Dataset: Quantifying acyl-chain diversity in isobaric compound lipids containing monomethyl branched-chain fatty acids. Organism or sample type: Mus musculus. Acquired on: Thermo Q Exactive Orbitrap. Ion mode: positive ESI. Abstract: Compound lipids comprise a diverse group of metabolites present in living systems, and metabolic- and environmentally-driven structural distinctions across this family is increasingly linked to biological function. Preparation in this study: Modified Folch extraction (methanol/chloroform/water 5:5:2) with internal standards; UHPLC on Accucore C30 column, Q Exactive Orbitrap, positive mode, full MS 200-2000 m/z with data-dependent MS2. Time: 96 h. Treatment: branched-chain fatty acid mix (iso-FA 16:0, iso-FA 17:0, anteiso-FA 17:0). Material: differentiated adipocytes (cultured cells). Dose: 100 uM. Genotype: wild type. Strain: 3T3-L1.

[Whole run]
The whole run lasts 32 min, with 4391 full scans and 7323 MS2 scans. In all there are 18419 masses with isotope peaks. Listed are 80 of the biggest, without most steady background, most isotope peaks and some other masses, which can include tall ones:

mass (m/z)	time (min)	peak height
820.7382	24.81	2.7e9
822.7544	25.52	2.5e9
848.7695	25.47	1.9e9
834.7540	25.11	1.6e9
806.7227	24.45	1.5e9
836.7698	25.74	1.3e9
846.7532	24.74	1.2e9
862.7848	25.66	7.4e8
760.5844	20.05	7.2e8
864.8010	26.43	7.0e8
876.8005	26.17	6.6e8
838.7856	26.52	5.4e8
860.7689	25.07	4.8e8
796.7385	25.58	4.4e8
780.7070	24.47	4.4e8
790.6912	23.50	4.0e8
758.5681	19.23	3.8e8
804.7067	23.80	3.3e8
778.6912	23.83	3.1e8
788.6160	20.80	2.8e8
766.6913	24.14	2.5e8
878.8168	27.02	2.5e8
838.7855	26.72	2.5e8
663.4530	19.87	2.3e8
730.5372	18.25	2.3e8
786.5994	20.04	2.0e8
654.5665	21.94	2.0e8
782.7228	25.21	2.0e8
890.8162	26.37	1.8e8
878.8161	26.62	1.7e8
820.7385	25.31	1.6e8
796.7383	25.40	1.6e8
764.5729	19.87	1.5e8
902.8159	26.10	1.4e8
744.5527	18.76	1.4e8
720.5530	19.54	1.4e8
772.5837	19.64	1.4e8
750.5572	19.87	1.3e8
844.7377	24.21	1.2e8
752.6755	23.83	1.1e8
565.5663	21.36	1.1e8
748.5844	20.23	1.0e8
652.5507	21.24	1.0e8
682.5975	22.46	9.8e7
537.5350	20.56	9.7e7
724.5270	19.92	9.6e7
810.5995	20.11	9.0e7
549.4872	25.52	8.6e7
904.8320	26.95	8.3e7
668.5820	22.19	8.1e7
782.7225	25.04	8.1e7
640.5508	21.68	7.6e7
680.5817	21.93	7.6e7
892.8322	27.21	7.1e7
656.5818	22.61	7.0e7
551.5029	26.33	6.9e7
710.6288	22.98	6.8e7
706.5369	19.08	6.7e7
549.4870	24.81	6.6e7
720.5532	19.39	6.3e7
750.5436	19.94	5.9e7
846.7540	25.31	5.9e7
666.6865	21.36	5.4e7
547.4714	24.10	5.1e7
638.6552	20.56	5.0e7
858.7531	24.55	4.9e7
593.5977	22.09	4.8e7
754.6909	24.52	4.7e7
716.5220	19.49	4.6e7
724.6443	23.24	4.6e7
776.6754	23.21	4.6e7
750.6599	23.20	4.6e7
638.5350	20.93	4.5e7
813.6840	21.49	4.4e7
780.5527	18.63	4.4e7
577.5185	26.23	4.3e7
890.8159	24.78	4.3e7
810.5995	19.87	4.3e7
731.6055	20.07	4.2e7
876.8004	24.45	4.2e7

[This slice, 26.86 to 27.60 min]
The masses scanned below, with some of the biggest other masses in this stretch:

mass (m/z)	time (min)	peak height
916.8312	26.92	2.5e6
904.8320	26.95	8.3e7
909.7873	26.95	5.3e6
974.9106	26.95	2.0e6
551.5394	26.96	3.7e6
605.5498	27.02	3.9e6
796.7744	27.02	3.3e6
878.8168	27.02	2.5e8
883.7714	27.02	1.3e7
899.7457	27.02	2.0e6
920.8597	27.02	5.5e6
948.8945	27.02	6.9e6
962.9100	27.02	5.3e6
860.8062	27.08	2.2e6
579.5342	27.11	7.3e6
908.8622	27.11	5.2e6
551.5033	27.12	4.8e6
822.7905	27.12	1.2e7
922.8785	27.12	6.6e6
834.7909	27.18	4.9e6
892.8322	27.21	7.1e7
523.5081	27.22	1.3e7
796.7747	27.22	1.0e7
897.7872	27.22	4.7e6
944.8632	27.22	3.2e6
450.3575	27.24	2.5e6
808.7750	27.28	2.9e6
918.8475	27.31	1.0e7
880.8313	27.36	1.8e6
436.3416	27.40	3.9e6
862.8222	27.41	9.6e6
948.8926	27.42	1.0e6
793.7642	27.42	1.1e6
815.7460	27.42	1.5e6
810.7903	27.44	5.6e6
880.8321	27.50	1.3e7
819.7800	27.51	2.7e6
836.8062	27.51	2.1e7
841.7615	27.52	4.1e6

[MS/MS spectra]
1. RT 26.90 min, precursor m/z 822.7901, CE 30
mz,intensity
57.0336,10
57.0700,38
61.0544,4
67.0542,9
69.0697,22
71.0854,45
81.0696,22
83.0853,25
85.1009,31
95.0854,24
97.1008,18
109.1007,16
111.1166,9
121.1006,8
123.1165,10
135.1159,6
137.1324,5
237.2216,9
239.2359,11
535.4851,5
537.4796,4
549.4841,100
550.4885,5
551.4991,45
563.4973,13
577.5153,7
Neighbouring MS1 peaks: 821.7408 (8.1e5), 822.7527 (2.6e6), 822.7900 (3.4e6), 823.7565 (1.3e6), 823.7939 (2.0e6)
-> Tentative composition C52H104NO5+.
Annotated peaks:
- 57.0336: C3H5O+
- 57.0700: C4H9+
- 67.0542: C5H7+
- 69.0697: C5H9+
- 71.0854: C5H11+
- 81.0696: C6H9+
- 83.0853: C6H11+
- 85.1009: C6H13+
- 95.0854: C7H11+
- 97.1008: C7H13+
- 109.1007: C8H13+
- 111.1166: C8H15+
- 121.1006: C9H13+
- 123.1165: C9H15+
- 135.1159: C10H15+
- 137.1324: C10H17+
- 237.2216: C16H29O+
- 239.2359: C16H31O+

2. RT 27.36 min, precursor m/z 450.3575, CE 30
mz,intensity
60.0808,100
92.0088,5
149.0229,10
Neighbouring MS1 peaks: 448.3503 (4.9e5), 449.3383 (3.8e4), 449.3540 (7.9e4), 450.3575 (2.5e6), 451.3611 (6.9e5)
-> Composition C27H48NO4+; not identified further.
Annotated peaks:
- 60.0808: C3H10N+
- 149.0229: C8H5O3+

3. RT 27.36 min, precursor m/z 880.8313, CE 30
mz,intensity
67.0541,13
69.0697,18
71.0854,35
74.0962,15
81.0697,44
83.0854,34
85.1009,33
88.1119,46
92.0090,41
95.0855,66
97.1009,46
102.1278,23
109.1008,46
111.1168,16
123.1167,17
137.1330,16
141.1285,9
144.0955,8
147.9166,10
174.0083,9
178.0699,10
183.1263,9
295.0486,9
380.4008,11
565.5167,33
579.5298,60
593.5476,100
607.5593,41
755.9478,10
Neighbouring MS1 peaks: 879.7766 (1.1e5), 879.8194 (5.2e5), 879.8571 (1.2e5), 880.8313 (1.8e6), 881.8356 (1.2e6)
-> Composition C55H110NO6+; not identified further. Class: Glycerolipids.
Annotated peaks:
- 67.0541: C5H7+
- 69.0697: C5H9+
- 71.0854: C5H11+
- 81.0697: C6H9+
- 83.0854: C6H11+
- 85.1009: C6H13+
- 95.0855: C7H11+
- 97.1009: C7H13+
- 109.1008: C8H13+
- 111.1168: C8H15+
- 123.1167: C9H15+
- 137.1330: C10H17+
- 178.0699: C6H12NO5+
- 565.5167: C36H69O4+
- 593.5476: C38H73O4+

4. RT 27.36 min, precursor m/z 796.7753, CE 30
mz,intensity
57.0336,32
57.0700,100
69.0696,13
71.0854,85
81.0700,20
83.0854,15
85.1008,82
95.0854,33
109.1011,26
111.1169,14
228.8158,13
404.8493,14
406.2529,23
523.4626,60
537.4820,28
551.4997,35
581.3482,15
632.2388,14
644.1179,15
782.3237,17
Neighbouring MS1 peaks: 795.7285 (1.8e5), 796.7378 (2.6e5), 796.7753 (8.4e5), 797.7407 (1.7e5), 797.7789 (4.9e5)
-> Ion C50H102NO5+, likely [M+NH4]+ of C50H98O5; structure open. Class: Glycerolipids.
Annotated peaks:
- 57.0336: C3H5O+
- 57.0700: C4H9+
- 69.0696: C5H9+
- 71.0854: C5H11+
- 81.0700: C6H9+
- 83.0854: C6H11+
- 85.1008: C6H13+
- 95.0854: C7H11+
- 109.1011: C8H13+
- 111.1169: C8H15+

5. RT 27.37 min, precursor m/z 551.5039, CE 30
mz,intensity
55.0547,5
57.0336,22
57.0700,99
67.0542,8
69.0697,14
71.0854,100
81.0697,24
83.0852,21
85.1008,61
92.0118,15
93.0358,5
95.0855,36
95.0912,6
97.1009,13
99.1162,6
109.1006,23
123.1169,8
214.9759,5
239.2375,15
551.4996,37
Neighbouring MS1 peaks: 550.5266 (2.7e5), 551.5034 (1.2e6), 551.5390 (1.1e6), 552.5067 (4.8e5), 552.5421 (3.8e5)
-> Composition C35H67O4+; not identified further. Class: Glycerolipids.
Annotated peaks:
- 55.0547: C4H7+
- 57.0336: C3H5O+
- 57.0700: C4H9+
- 67.0542: C5H7+
- 69.0697: C5H9+
- 71.0854: C5H11+
- 81.0697: C6H9+
- 83.0852: C6H11+
- 85.1008: C6H13+
- 95.0855: C7H11+
- 97.1009: C7H13+
- 99.1162: C7H15+
- 109.1006: C8H13+
- 123.1169: C9H15+
- 551.4996: precursor

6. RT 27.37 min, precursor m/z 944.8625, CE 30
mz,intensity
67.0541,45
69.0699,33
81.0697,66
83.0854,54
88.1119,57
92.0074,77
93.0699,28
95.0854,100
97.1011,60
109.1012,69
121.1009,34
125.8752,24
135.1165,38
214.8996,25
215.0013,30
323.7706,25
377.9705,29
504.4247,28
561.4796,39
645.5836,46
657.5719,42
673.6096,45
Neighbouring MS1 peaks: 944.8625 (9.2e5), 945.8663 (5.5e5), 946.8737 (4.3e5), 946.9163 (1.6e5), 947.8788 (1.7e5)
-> Composition C60H114NO6+; not identified further. Class: Glycerolipids.
Annotated peaks:
- 67.0541: C5H7+
- 69.0699: C5H9+
- 81.0697: C6H9+
- 83.0854: C6H11+
- 93.0699: C7H9+
- 95.0854: C7H11+
- 97.1011: C7H13+
- 109.1012: C8H13+
- 121.1009: C9H13+
- 135.1165: C10H15+
- 504.4247: C28H58NO6+
- 673.6096: C44H81O4+

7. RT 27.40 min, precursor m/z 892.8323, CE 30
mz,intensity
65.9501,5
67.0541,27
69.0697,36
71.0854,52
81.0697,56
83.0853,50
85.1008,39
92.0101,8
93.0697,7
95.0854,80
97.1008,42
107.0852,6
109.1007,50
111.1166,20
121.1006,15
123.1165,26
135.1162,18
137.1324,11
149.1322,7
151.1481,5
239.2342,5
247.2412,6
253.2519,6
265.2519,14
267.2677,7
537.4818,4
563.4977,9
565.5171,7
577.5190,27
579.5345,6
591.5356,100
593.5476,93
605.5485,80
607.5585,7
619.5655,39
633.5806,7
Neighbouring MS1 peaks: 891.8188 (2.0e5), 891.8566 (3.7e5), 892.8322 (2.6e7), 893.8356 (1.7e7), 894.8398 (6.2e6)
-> Level 3: TG 53:1 | C56H106O6 | [M+NH4]+.
Annotated peaks:
- 67.0541: C5H7+
- 69.0697: C5H9+
- 71.0854: C5H11+
- 81.0697: C6H9+
- 83.0853: C6H11+
- 85.1008: C6H13+
- 93.0697: C7H9+
- 95.0854: C7H11+
- 97.1008: C7H13+
- 107.0852: C8H11+
- 109.1007: C8H13+
- 111.1166: C8H15+
- 121.1006: C9H13+
- 123.1165: C9H15+
- 135.1162: C10H15+
- 137.1324: C10H17+
- 149.1322: C11H17+
- 151.1481: C11H19+
- 247.2412: C18H31+
- 253.2519: C17H33O+
- 265.2519: C18H33O+
- 267.2677: C18H35O+
- 565.5171: C36H69O4+
- 577.5190: C37H69O4+
- 579.5345: C37H71O4+
- 593.5476: C38H73O4+
- 605.5485: C39H73O4+
- 619.5655: C40H75O4+
- 633.5806: C41H77O4+

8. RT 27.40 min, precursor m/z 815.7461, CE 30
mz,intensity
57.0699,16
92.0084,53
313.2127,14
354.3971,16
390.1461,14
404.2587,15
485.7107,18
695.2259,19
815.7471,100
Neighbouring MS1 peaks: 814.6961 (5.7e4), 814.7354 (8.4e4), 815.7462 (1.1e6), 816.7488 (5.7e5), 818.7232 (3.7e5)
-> Tentative composition C51H100NaO5+. This ion alone may not settle the call.

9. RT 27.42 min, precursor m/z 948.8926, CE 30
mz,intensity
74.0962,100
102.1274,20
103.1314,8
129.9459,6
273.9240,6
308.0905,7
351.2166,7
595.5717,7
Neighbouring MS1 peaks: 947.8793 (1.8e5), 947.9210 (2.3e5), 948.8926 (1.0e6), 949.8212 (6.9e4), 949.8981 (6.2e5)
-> Tentative composition C60H118NO6+. A better scan would help confirm this.
Annotated peaks:
- 351.2166: C20H31O5+

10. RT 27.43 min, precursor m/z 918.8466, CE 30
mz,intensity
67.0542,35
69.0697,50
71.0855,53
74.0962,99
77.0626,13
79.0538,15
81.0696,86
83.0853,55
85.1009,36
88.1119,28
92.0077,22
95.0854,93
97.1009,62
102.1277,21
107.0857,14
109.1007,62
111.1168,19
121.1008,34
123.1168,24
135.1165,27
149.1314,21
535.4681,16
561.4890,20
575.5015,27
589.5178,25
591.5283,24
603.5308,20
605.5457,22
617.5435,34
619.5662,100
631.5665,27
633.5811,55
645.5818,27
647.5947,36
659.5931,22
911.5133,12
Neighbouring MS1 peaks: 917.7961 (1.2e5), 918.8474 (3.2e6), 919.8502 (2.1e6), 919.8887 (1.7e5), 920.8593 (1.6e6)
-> Composition C58H112NO6+; not identified further. Class: Glycerolipids.
Annotated peaks:
- 67.0542: C5H7+
- 69.0697: C5H9+
- 71.0855: C5H11+
- 79.0538: C6H7+
- 81.0696: C6H9+
- 83.0853: C6H11+
- 85.1009: C6H13+
- 95.0854: C7H11+
- 97.1009: C7H13+
- 107.0857: C8H11+
- 109.1007: C8H13+
- 111.1168: C8H15+
- 121.1008: C9H13+
- 123.1168: C9H15+
- 135.1165: C10H15+
- 149.1314: C11H17+
- 575.5015: C37H67O4+
- 589.5178: C38H69O4+
- 619.5662: C40H75O4+
- 631.5665: C41H75O4+
- 633.5811: C41H77O4+
- 645.5818: C42H77O4+
- 647.5947: C42H79O4+
- 659.5931: C43H79O4+

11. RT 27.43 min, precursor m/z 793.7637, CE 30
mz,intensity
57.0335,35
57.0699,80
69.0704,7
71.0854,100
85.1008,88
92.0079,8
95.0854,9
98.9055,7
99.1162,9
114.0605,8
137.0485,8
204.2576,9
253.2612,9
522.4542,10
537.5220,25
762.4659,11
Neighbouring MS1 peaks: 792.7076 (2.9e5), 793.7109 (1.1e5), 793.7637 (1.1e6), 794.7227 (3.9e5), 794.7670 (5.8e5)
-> Appears at about the same time as scan 8, and the two masses fit one molecule, C51H100O5, as [M+Na]+ there and [M+H]+ here. The ion is then C51H101O5+.
Annotated peaks:
- 57.0335: C3H5O+
- 57.0699: C4H9+
- 69.0704: C5H9+
- 71.0854: C5H11+
- 85.1008: C6H13+
- 95.0854: C7H11+
- 99.1162: C7H15+
- 537.5220: C35H69O3+

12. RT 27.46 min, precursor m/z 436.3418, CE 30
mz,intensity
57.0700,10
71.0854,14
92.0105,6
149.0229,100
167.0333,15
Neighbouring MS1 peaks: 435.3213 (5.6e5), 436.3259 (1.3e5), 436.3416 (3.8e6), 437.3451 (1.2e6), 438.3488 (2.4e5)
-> Ion C26H46NO4+, likely [M+NH4]+ of C26H42O4; structure open.
Annotated peaks:
- 57.0700: C4H9+
- 71.0854: C5H11+
- 149.0229: C8H5O3+
- 167.0333: C8H7O4+
Chance of each structure for C26H42O4 [M+NH4]+:
- Dinonyl phthalate, CCCCCCCCCOC(=O)c1ccccc1C(=O)OCCCCCCCCC, p=0.11
- Octyl decyl phthalate, CCCCCCCCCCOC(=O)c1ccccc1C(=O)OCCCCCCCC, p=0.05
- 1-O-heptyl 2-O-undecyl benzene-1,2-dicarboxylate, CCCCCCCCCCCOC(=O)c1ccccc1C(=O)OCCCCCCC, p=0.04
- bis(2-ethylheptyl) benzene-1,2-dicarboxylate, CCCCCC(CC)COC(=O)c1ccccc1C(=O)OCC(CC)CCCCC, p=0.03
- none of these, p=0.77

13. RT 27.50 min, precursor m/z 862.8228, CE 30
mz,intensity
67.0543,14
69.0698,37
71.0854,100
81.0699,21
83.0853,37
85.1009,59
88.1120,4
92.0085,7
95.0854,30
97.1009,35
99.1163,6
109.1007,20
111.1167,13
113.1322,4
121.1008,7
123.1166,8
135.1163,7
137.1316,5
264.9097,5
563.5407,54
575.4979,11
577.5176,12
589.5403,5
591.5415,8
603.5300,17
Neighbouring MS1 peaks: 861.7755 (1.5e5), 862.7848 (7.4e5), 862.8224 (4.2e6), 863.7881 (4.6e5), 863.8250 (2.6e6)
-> Tentative composition C55H108NO5+.
Annotated peaks:
- 67.0543: C5H7+
- 69.0698: C5H9+
- 71.0854: C5H11+
- 81.0699: C6H9+
- 83.0853: C6H11+
- 85.1009: C6H13+
- 95.0854: C7H11+
- 97.1009: C7H13+
- 99.1163: C7H15+
- 109.1007: C8H13+
- 111.1167: C8H15+
- 113.1322: C8H17+
- 121.1008: C9H13+
- 123.1166: C9H15+
- 135.1163: C10H15+
- 137.1316: C10H17+
- 577.5176: C37H69O4+

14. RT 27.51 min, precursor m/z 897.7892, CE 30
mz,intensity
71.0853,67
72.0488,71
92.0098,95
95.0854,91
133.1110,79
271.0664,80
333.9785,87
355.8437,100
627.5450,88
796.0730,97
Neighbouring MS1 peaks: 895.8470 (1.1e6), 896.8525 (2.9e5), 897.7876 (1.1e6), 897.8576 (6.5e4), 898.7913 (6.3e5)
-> Appears at about the same time as scan 7, and the two masses fit one molecule, C56H106O6, as [M+NH4]+ there and [M+Na]+ here. The ion is then C56H106NaO6+.

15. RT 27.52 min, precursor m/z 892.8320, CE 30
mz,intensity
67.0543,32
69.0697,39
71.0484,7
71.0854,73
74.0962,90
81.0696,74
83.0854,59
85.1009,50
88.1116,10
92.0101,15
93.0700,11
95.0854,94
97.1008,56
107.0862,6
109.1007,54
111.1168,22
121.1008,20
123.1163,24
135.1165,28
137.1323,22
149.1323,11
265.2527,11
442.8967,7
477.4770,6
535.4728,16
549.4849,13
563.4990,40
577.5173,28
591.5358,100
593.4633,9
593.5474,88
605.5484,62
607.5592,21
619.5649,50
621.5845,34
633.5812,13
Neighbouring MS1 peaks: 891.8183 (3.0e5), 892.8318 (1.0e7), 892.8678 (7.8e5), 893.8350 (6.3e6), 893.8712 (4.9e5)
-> Composition C56H110NO6+; not identified further. Class: Glycerolipids.
Annotated peaks:
- 67.0543: C5H7+
- 69.0697: C5H9+
- 71.0484: C4H7O+
- 71.0854: C5H11+
- 81.0696: C6H9+
- 83.0854: C6H11+
- 85.1009: C6H13+
- 93.0700: C7H9+
- 95.0854: C7H11+
- 97.1008: C7H13+
- 107.0862: C8H11+
- 109.1007: C8H13+
- 111.1168: C8H15+
- 121.1008: C9H13+
- 123.1163: C9H15+
- 135.1165: C10H15+
- 137.1323: C10H17+
- 149.1323: C11H17+
- 265.2527: C18H33O+
- 549.4849: C35H65O4+
- 577.5173: C37H69O4+
- 593.5474: C38H73O4+
- 605.5484: C39H73O4+
- 619.5649: C40H75O4+
- 633.5812: C41H77O4+

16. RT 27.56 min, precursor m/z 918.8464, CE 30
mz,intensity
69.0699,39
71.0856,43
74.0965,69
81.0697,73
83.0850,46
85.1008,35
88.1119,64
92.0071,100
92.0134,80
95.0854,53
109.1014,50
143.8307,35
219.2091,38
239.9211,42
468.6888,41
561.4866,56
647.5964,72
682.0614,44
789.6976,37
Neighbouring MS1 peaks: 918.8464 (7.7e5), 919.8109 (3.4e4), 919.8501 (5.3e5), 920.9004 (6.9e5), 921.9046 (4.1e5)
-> Tentative composition C58H112NO6+. Class: Glycerolipids.
Annotated peaks:
- 69.0699: C5H9+
- 71.0856: C5H11+
- 81.0697: C6H9+
- 83.0850: C6H11+
- 85.1008: C6H13+
- 95.0854: C7H11+
- 109.1014: C8H13+
- 561.4866: C36H65O4+
- 647.5964: C42H79O4+
- 789.6976: C50H93O6+

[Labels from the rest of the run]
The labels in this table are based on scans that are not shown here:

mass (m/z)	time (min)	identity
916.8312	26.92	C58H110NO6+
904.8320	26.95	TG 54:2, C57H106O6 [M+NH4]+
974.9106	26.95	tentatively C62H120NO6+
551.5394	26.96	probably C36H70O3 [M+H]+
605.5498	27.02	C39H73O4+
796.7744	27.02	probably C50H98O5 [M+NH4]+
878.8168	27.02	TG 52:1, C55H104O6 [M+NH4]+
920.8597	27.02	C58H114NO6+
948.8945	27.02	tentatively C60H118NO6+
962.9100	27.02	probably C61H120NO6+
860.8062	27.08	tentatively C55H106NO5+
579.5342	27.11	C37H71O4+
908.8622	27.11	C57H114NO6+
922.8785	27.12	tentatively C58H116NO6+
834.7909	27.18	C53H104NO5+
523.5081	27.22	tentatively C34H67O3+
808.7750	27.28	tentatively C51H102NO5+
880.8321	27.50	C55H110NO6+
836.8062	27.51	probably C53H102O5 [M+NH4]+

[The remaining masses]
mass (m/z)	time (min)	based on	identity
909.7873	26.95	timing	probably [M+Na]+ of the molecule that gives 904.8320 (TG 54:2)
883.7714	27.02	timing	probably [M+Na]+ of the molecule that gives 878.8168 (TG 52:1)
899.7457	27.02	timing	probably [M+K]+ of the molecule that gives 878.8168 (TG 52:1)
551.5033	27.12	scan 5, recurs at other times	C35H67O4+ (perhaps background, or a peak's tail)
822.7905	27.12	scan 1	tentatively C52H104NO5+
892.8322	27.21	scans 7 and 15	TG 53:1, C56H106O6 [M+NH4]+
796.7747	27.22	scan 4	probably C50H98O5 [M+NH4]+
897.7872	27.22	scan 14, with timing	probably [M+Na]+ of the molecule that gives 892.8322 (TG 53:1)
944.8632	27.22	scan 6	C60H114NO6+
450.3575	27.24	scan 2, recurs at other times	C27H48NO4+ (perhaps background, or a peak's tail)
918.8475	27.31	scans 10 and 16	C58H112NO6+
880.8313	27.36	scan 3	C55H110NO6+
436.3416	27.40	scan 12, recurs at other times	probably C26H42O4 [M+NH4]+ (perhaps background, or a peak's tail)
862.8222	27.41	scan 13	tentatively C55H108NO5+
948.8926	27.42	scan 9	tentatively C60H118NO6+
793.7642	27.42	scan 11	probably C51H100O5 [M+H]+
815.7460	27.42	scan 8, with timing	probably [M+Na]+ of the molecule that gives 793.7642 (C51H100O5)
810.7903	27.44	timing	probably [M+NH4]+ of the molecule that gives 793.7642 (C51H100O5)
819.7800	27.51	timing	probably [M+H]+ of the molecule that gives 836.8062 (C53H102O5)
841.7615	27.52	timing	probably [M+Na]+ of the molecule that gives 836.8062 (C53H102O5)

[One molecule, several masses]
- At 26.95 min, 2 masses probably come from one molecule, TG 54:2 (C57H106O6): 904.8320 [M+NH4]+ and 909.7873 [M+Na]+.
- At 27.02 min, 3 masses probably come from one molecule, TG 52:1 (C55H104O6): 878.8168 [M+NH4]+, 883.7714 [M+Na]+ and 899.7457 [M+K]+.
- At 27.21 min, 2 masses probably come from one molecule, TG 53:1 (C56H106O6): 892.8322 [M+NH4]+ and 897.7872 [M+Na]+.
- At 27.42 min, 3 masses probably come from one molecule, C51H100O5: 793.7642 [M+H]+, 815.7460 [M+Na]+ and 810.7903 [M+NH4]+.
- At 27.51 min, 3 masses probably come from one molecule, C53H102O5: 836.8062 [M+NH4]+, 819.7800 [M+H]+ and 841.7615 [M+Na]+.